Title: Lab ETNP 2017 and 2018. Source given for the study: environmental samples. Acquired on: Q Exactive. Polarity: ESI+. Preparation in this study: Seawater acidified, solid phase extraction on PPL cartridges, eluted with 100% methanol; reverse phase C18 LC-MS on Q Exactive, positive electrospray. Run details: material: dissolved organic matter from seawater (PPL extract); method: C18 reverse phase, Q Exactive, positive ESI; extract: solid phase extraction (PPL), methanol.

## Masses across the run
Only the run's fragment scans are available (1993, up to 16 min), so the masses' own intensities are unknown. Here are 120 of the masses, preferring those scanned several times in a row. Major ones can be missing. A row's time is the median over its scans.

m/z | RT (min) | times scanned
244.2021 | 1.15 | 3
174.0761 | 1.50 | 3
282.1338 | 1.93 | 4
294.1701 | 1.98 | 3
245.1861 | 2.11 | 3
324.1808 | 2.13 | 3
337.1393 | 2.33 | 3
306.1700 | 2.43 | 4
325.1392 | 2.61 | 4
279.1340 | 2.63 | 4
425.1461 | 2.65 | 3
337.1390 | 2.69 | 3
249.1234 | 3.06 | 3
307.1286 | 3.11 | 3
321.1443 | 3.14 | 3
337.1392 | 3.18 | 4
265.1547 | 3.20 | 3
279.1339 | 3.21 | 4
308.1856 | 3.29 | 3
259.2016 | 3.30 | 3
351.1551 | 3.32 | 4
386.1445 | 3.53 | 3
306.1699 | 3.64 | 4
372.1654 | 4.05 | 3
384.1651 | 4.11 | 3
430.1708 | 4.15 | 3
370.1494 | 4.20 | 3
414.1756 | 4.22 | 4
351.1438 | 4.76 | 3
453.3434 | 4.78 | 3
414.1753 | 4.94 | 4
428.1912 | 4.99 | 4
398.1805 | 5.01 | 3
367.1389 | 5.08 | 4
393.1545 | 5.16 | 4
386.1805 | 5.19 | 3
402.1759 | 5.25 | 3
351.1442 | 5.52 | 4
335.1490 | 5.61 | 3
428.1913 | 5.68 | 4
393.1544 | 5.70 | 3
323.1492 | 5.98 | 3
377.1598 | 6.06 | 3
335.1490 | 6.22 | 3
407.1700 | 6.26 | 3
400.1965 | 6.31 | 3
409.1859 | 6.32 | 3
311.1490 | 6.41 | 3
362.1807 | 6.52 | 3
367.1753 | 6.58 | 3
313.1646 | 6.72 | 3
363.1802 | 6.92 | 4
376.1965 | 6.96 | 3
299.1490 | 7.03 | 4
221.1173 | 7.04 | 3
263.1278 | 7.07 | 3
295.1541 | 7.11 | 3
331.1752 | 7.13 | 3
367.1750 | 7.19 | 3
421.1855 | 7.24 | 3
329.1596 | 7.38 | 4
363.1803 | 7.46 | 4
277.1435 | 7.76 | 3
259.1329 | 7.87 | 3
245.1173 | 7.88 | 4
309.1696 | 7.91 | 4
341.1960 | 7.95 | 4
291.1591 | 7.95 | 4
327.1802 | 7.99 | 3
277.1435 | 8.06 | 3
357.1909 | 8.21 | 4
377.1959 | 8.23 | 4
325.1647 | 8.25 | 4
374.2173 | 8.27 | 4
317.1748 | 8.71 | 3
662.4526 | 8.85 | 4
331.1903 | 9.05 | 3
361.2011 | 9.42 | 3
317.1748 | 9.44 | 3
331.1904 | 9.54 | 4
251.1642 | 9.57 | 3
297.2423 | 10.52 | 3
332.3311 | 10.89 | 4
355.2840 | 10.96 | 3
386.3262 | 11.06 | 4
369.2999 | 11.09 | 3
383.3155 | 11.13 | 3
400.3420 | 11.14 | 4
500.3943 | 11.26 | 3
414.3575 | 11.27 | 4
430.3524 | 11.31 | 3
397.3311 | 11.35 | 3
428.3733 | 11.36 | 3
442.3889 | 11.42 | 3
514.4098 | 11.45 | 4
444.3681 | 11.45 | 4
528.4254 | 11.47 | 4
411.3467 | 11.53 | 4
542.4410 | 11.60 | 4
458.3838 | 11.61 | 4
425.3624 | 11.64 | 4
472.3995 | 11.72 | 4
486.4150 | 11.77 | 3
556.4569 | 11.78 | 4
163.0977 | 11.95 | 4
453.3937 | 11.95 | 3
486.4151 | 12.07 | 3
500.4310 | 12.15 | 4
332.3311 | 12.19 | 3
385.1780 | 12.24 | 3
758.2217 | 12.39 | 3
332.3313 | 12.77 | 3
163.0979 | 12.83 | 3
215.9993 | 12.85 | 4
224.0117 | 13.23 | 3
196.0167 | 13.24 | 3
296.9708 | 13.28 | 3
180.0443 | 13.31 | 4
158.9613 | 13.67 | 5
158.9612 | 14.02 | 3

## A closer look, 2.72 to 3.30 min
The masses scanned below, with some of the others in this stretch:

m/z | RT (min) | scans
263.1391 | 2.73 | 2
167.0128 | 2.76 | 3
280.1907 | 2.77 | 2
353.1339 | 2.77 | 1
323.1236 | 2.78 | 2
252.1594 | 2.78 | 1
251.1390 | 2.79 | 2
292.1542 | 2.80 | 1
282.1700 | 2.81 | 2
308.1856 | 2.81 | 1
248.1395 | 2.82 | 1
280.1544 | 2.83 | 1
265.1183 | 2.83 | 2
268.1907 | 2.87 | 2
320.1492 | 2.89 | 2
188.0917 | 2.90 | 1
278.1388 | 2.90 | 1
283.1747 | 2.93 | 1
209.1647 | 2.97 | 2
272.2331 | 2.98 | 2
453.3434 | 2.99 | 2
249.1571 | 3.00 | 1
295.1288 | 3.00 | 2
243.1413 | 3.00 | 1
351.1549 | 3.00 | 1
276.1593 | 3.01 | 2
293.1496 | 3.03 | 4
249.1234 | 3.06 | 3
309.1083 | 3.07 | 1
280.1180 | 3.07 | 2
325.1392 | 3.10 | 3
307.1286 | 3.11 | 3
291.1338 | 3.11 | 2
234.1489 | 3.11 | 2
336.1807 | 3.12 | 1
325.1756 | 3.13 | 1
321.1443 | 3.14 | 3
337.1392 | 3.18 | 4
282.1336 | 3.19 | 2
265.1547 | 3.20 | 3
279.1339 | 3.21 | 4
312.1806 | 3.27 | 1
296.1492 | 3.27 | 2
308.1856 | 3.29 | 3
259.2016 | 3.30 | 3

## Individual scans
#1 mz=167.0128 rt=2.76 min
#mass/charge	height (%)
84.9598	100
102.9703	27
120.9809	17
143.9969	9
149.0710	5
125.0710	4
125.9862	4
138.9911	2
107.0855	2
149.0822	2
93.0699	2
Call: Reads as inorganic or metal-containing ion.

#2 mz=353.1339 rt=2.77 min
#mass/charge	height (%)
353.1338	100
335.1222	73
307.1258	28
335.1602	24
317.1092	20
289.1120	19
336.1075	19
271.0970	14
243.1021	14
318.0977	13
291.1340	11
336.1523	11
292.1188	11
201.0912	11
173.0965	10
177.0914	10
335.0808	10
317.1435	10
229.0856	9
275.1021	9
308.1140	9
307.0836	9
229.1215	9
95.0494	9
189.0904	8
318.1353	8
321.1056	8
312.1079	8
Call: The ion is C16H21N2O7+. A better scan would help confirm this.

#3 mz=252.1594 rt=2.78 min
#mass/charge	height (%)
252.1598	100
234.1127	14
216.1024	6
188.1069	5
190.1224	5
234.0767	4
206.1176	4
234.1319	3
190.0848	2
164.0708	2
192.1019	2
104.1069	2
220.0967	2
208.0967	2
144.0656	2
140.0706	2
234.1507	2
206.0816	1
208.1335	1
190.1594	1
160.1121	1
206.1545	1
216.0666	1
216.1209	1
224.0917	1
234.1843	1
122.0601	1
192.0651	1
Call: Best ion formula, uncertain: C14H22NO3+.

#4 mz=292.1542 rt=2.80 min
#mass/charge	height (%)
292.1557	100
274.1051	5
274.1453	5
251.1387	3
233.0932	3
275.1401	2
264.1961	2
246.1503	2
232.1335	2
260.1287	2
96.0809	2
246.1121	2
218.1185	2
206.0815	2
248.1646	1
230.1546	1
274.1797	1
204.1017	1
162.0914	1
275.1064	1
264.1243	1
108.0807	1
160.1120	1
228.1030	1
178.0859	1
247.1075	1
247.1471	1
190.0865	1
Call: Best ion formula, uncertain: C16H22NO4+.

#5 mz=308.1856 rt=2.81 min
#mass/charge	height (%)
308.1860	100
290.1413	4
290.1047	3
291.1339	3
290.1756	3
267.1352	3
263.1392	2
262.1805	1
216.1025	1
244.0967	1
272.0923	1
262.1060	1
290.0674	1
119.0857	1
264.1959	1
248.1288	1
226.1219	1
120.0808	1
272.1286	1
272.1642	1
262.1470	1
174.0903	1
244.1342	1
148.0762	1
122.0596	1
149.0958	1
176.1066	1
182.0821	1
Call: Best ion formula, uncertain: C17H26NO4+. A better scan would help confirm this.

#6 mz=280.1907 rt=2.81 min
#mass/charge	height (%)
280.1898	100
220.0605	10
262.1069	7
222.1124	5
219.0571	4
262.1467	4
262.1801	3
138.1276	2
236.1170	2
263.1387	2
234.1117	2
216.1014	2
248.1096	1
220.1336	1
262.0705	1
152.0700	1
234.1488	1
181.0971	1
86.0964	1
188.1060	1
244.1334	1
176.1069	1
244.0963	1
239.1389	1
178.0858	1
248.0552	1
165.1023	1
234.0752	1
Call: Best ion formula, uncertain: C16H26NO3+. A better scan would help confirm this.

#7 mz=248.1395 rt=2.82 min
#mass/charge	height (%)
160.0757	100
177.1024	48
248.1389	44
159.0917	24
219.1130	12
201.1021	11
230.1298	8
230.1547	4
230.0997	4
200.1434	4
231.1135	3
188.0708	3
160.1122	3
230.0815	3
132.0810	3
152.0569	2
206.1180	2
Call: [M+H]+ of C13H17N3O2; best candidate, uncertain: 3-amino-N-[2-(5-hydroxy-1H-indol-3-yl)ethyl]propanamide, NCCC(=O)NCCc1c[nH]c2ccc(O)cc12. Likely class: Indoles and derivatives.
Chance of each structure for C13H17N3O2 [M+H]+: 3-amino-N-[2-(5-hydroxy-1H-indol-3-yl)ethyl]propanamide, NCCC(=O)NCCc1c[nH]c2ccc(O)cc12, p=0.68; something else, p=0.32
Peaks: 159.0917 C10H11N2+ loss of C3H7NO2; 160.0757 C10H10NO+ loss of C3H8N2O; 177.1024 C10H13N2O+ loss of C3H5NO; 201.1021 C12H13N2O+ loss of CH5NO; 219.1130 C12H15N2O2+ loss of CH3N; 230.1298 C13H16N3O+ loss of H2O; 248.1389 C13H18N3O2+ precursor

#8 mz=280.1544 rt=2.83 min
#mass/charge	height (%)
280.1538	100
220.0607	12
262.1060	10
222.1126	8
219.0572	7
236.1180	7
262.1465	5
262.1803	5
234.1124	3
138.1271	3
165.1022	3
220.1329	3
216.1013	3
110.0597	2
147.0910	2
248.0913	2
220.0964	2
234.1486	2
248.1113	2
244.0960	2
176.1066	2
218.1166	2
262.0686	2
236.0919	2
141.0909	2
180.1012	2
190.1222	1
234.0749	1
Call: Best ion formula, uncertain: C15H22NO4+.

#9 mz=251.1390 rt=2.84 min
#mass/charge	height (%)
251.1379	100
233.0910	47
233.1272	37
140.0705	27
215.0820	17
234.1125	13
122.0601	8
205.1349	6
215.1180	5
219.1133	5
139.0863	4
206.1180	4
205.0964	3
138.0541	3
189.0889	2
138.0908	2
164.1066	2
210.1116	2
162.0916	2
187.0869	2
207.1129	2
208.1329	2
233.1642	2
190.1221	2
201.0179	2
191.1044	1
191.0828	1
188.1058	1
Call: C13H19N2O3+; most likely C13H18N2O3 as [M+H]+. No structure assigned.

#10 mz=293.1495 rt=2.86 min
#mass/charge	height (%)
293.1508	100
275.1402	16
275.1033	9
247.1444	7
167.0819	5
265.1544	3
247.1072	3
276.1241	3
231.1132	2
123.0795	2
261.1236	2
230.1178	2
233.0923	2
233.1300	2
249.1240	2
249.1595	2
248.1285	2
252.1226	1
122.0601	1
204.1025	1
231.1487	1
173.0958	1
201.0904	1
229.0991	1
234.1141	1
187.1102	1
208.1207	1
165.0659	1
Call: The ion is C15H21N2O4+.
Peaks: 122.0601 C7H8NO+; 123.0795 C8H11O+; 165.0659 C8H9N2O2+; 167.0819 C8H11N2O2+; 173.0958 C12H13O+; 201.0904 C13H13O2+ loss of C2H8N2O2; 204.1025 C12H14NO2+ loss of C3H7NO2; 230.1178 C14H16NO2+ loss of CH5NO2; 231.1132 C13H15N2O2+ loss of C2H6O2; 231.1487 C14H19N2O+ loss of CH2O3; 233.0923 C12H13N2O3+ loss of C3H8O; 247.1072 C13H15N2O3+ loss of C2H6O; 247.1444 C14H19N2O2+ loss of CH2O2; 248.1285 C14H18NO3+ loss of CH3NO; 249.1240 C13H17N2O3+ loss of C2H4O; 249.1595 C14H21N2O2+ loss of CO2; 252.1226 C13H18NO4+ loss of C2H3N; 261.1236 C14H17N2O3+ loss of CH4O; 265.1544 C14H21N2O3+ loss of CO; 293.1508 C15H21N2O4+ precursor

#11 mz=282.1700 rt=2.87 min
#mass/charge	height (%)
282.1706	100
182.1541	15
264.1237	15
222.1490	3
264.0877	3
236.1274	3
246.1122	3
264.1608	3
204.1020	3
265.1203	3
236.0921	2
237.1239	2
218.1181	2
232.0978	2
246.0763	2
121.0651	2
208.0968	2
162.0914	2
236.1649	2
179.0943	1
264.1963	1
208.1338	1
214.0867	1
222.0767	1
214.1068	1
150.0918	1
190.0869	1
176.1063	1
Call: C15H24NO4+; most likely C15H23NO4 as [M+H]+. No structure assigned.

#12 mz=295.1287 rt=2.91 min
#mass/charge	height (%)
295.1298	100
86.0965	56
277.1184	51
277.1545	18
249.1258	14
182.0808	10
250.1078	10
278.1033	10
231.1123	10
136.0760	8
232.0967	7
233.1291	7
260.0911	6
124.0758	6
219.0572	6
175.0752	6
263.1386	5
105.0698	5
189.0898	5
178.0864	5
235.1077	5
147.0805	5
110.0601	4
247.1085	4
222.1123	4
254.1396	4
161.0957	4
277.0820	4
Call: C14H19N2O5+; most likely C14H18N2O5 as [M+H]+. No structure assigned.
Peaks: 86.0965 C5H12N+; 105.0698 C8H9+; 110.0601 C6H8NO+; 124.0758 C7H10NO+; 136.0760 C8H10NO+; 147.0805 C10H11O+; 161.0957 C11H13O+; 175.0752 C11H11O2+; 178.0864 C10H12NO2+; 182.0808 C9H12NO3+; 222.1123 C12H16NO3+ loss of C2H3NO2; 231.1123 C13H15N2O2+ loss of CH2O2 + H2O; 232.0967 C13H14NO3+ loss of CH5NO2; 233.1291 C13H17N2O2+ loss of CH2O3; 235.1077 C12H15N2O3+ loss of C2H4O2; 247.1085 C13H15N2O3+ loss of CH4O2; 250.1078 C13H16NO4+ loss of CH3NO; 260.0911 C14H14NO4+ loss of H2O + NH3; 277.1184 C14H17N2O4+ loss of H2O; 278.1033 C14H16NO5+ loss of NH3; 295.1298 C14H19N2O5+ precursor

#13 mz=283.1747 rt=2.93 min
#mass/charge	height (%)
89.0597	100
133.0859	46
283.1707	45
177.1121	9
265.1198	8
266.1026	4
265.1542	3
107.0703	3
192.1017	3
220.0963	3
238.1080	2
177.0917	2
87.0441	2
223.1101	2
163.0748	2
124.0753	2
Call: Likely Hexaethylene glycol, OCCOCCOCCOCCOCCOCCO (C12H26O7, [M+H]+). Likely class: Organooxygen compounds.
Chance of each structure for C12H26O7 [M+H]+: Hexaethylene glycol, OCCOCCOCCOCCOCCOCCO, p=0.82; something else, p=0.18
Peaks: 89.0597 C4H9O2+; 133.0859 C6H13O3+; 177.1121 C8H17O4+

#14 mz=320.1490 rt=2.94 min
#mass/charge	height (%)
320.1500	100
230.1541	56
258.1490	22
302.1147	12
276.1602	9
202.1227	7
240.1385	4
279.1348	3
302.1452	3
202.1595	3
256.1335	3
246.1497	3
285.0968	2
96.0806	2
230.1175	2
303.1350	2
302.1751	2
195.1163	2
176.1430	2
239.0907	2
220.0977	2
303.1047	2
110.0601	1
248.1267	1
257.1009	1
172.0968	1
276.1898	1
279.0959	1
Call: C17H22NO5+; most likely C17H21NO5 as [M+H]+. No structure assigned.
Peaks: 202.1227 C13H16NO+; 202.1595 C14H20N+; 230.1541 C15H20NO+ loss of C2H2O4; 240.1385 C16H18NO+ loss of CH4O4; 246.1497 C15H20NO2+ loss of C2H2O3; 256.1335 C16H18NO2+ loss of CH2O2 + H2O; 258.1490 C16H20NO2+ loss of CH2O3; 276.1602 C16H22NO3+ loss of CO2; 302.1147 C17H18O5+•; 320.1500 C17H22NO5+ precursor

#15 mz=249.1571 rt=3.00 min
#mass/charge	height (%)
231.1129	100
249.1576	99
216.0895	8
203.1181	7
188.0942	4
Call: Best ion formula, uncertain: C12H22N2NaO2+. Another ion of the same compound would help confirm this.

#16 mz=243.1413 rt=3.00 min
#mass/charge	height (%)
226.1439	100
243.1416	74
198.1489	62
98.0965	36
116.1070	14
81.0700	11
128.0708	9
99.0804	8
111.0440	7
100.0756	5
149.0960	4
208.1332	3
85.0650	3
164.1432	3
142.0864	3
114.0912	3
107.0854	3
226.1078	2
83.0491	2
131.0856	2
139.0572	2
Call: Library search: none. Formula: undetermined. Low-mass fragments fit 116.1070 C6H14NO+, 111.0440 C6H7O2+, 100.0756 C5H10NO+, 99.0804 C6H11O+, 81.0700 C6H9+.

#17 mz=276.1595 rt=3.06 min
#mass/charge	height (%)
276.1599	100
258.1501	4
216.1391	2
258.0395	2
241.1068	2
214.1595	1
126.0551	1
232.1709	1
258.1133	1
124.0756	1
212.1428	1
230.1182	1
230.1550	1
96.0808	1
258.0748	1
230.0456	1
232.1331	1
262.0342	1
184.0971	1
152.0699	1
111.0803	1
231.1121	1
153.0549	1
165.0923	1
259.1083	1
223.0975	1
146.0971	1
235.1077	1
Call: The ion is C16H22NO3+.
Chance of each structure for C16H21NO3 [M+H]+: Annotine, CC12CC34C5CCCN3CC=CC4(O)C1CC5OC2=O, p=0.19; O=C1CC2=C(CCCN3CCC4=CCC(O)CC423)CO1, p=0.11; CCCC12C3CCCN1C=CC(=O)C2C1CC3OC1=O, p=0.07; Annotinine, CC1CC23C4CCCN2CC2OC2C13C1CC4OC1=O, p=0.06; something else, p=0.57
Peaks: 96.0808 C6H10N+; 111.0803 C7H11O+; 124.0756 C7H10NO+; 126.0551 C6H8NO2+; 146.0971 C10H12N+; 152.0699 C8H10NO2+; 153.0549 C8H9O3+; 184.0971 C9H14NO3+ loss of C7H8; 212.1428 C15H18N+ loss of CH2O2 + H2O; 214.1595 C15H20N+ loss of CH2O3; 216.1391 C14H18NO+ loss of C2H4O2; 230.1182 C14H16NO2+ loss of C2H6O; 230.1550 C15H20NO+ loss of CH2O2; 232.1331 C14H18NO2+ loss of C2H4O; 276.1599 C16H22NO3+ precursor

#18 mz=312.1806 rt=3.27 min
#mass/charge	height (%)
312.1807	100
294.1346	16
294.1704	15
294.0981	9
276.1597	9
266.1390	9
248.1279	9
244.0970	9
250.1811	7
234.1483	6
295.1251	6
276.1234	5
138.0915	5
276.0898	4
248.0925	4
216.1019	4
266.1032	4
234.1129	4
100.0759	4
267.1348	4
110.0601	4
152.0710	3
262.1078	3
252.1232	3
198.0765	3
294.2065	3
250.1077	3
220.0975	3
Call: Likely calcium adduct ion: CaC10H30N3O5+.

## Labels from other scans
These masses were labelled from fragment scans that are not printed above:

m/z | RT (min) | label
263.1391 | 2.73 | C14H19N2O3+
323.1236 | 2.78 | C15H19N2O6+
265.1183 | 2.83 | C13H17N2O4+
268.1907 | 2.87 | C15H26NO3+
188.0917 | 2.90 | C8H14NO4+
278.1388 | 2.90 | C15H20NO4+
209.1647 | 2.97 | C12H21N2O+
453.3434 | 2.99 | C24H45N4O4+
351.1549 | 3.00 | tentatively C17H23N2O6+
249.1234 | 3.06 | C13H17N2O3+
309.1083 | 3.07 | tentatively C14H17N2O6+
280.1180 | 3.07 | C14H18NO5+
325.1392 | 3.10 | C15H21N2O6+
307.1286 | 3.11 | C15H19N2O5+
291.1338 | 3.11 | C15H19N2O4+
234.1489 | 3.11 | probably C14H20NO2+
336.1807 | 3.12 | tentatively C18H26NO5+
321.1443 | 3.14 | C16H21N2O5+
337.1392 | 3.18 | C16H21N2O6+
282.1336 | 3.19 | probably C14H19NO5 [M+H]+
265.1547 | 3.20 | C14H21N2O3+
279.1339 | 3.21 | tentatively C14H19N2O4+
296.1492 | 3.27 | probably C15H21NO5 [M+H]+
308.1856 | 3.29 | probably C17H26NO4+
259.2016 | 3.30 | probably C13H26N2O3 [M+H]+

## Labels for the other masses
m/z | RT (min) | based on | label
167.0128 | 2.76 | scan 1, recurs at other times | probably an inorganic or metal-containing ion (perhaps background, or a peak's tail)
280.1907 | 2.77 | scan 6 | tentatively C16H26NO3+
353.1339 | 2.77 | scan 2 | probably C16H21N2O7+
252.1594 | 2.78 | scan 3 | tentatively C14H22NO3+
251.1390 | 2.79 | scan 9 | probably C13H18N2O3 [M+H]+
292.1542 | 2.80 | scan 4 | tentatively C16H22NO4+
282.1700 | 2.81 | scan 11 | probably C15H23NO4 [M+H]+
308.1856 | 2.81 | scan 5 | tentatively C17H26NO4+
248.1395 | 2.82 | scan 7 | tentatively 3-amino-N-[2-(5-hydroxy-1H-indol-3-yl)ethyl]propanamide, C13H17N3O2 [M+H]+
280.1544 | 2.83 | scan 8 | tentatively C15H22NO4+
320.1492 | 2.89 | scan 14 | probably C17H21NO5 [M+H]+
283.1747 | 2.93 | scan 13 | likely Hexaethylene glycol, C12H26O7 [M+H]+, usually a lab contaminant
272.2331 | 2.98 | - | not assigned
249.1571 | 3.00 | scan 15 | tentatively C12H22N2NaO2+
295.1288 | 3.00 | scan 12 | probably C14H18N2O5 [M+H]+
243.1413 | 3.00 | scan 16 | not assigned
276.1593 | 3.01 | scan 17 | C16H22NO3+
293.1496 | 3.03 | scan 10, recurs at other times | C15H21N2O4+ (perhaps background, or a peak's tail)
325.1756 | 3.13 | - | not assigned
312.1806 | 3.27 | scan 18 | probably a calcium adduct ion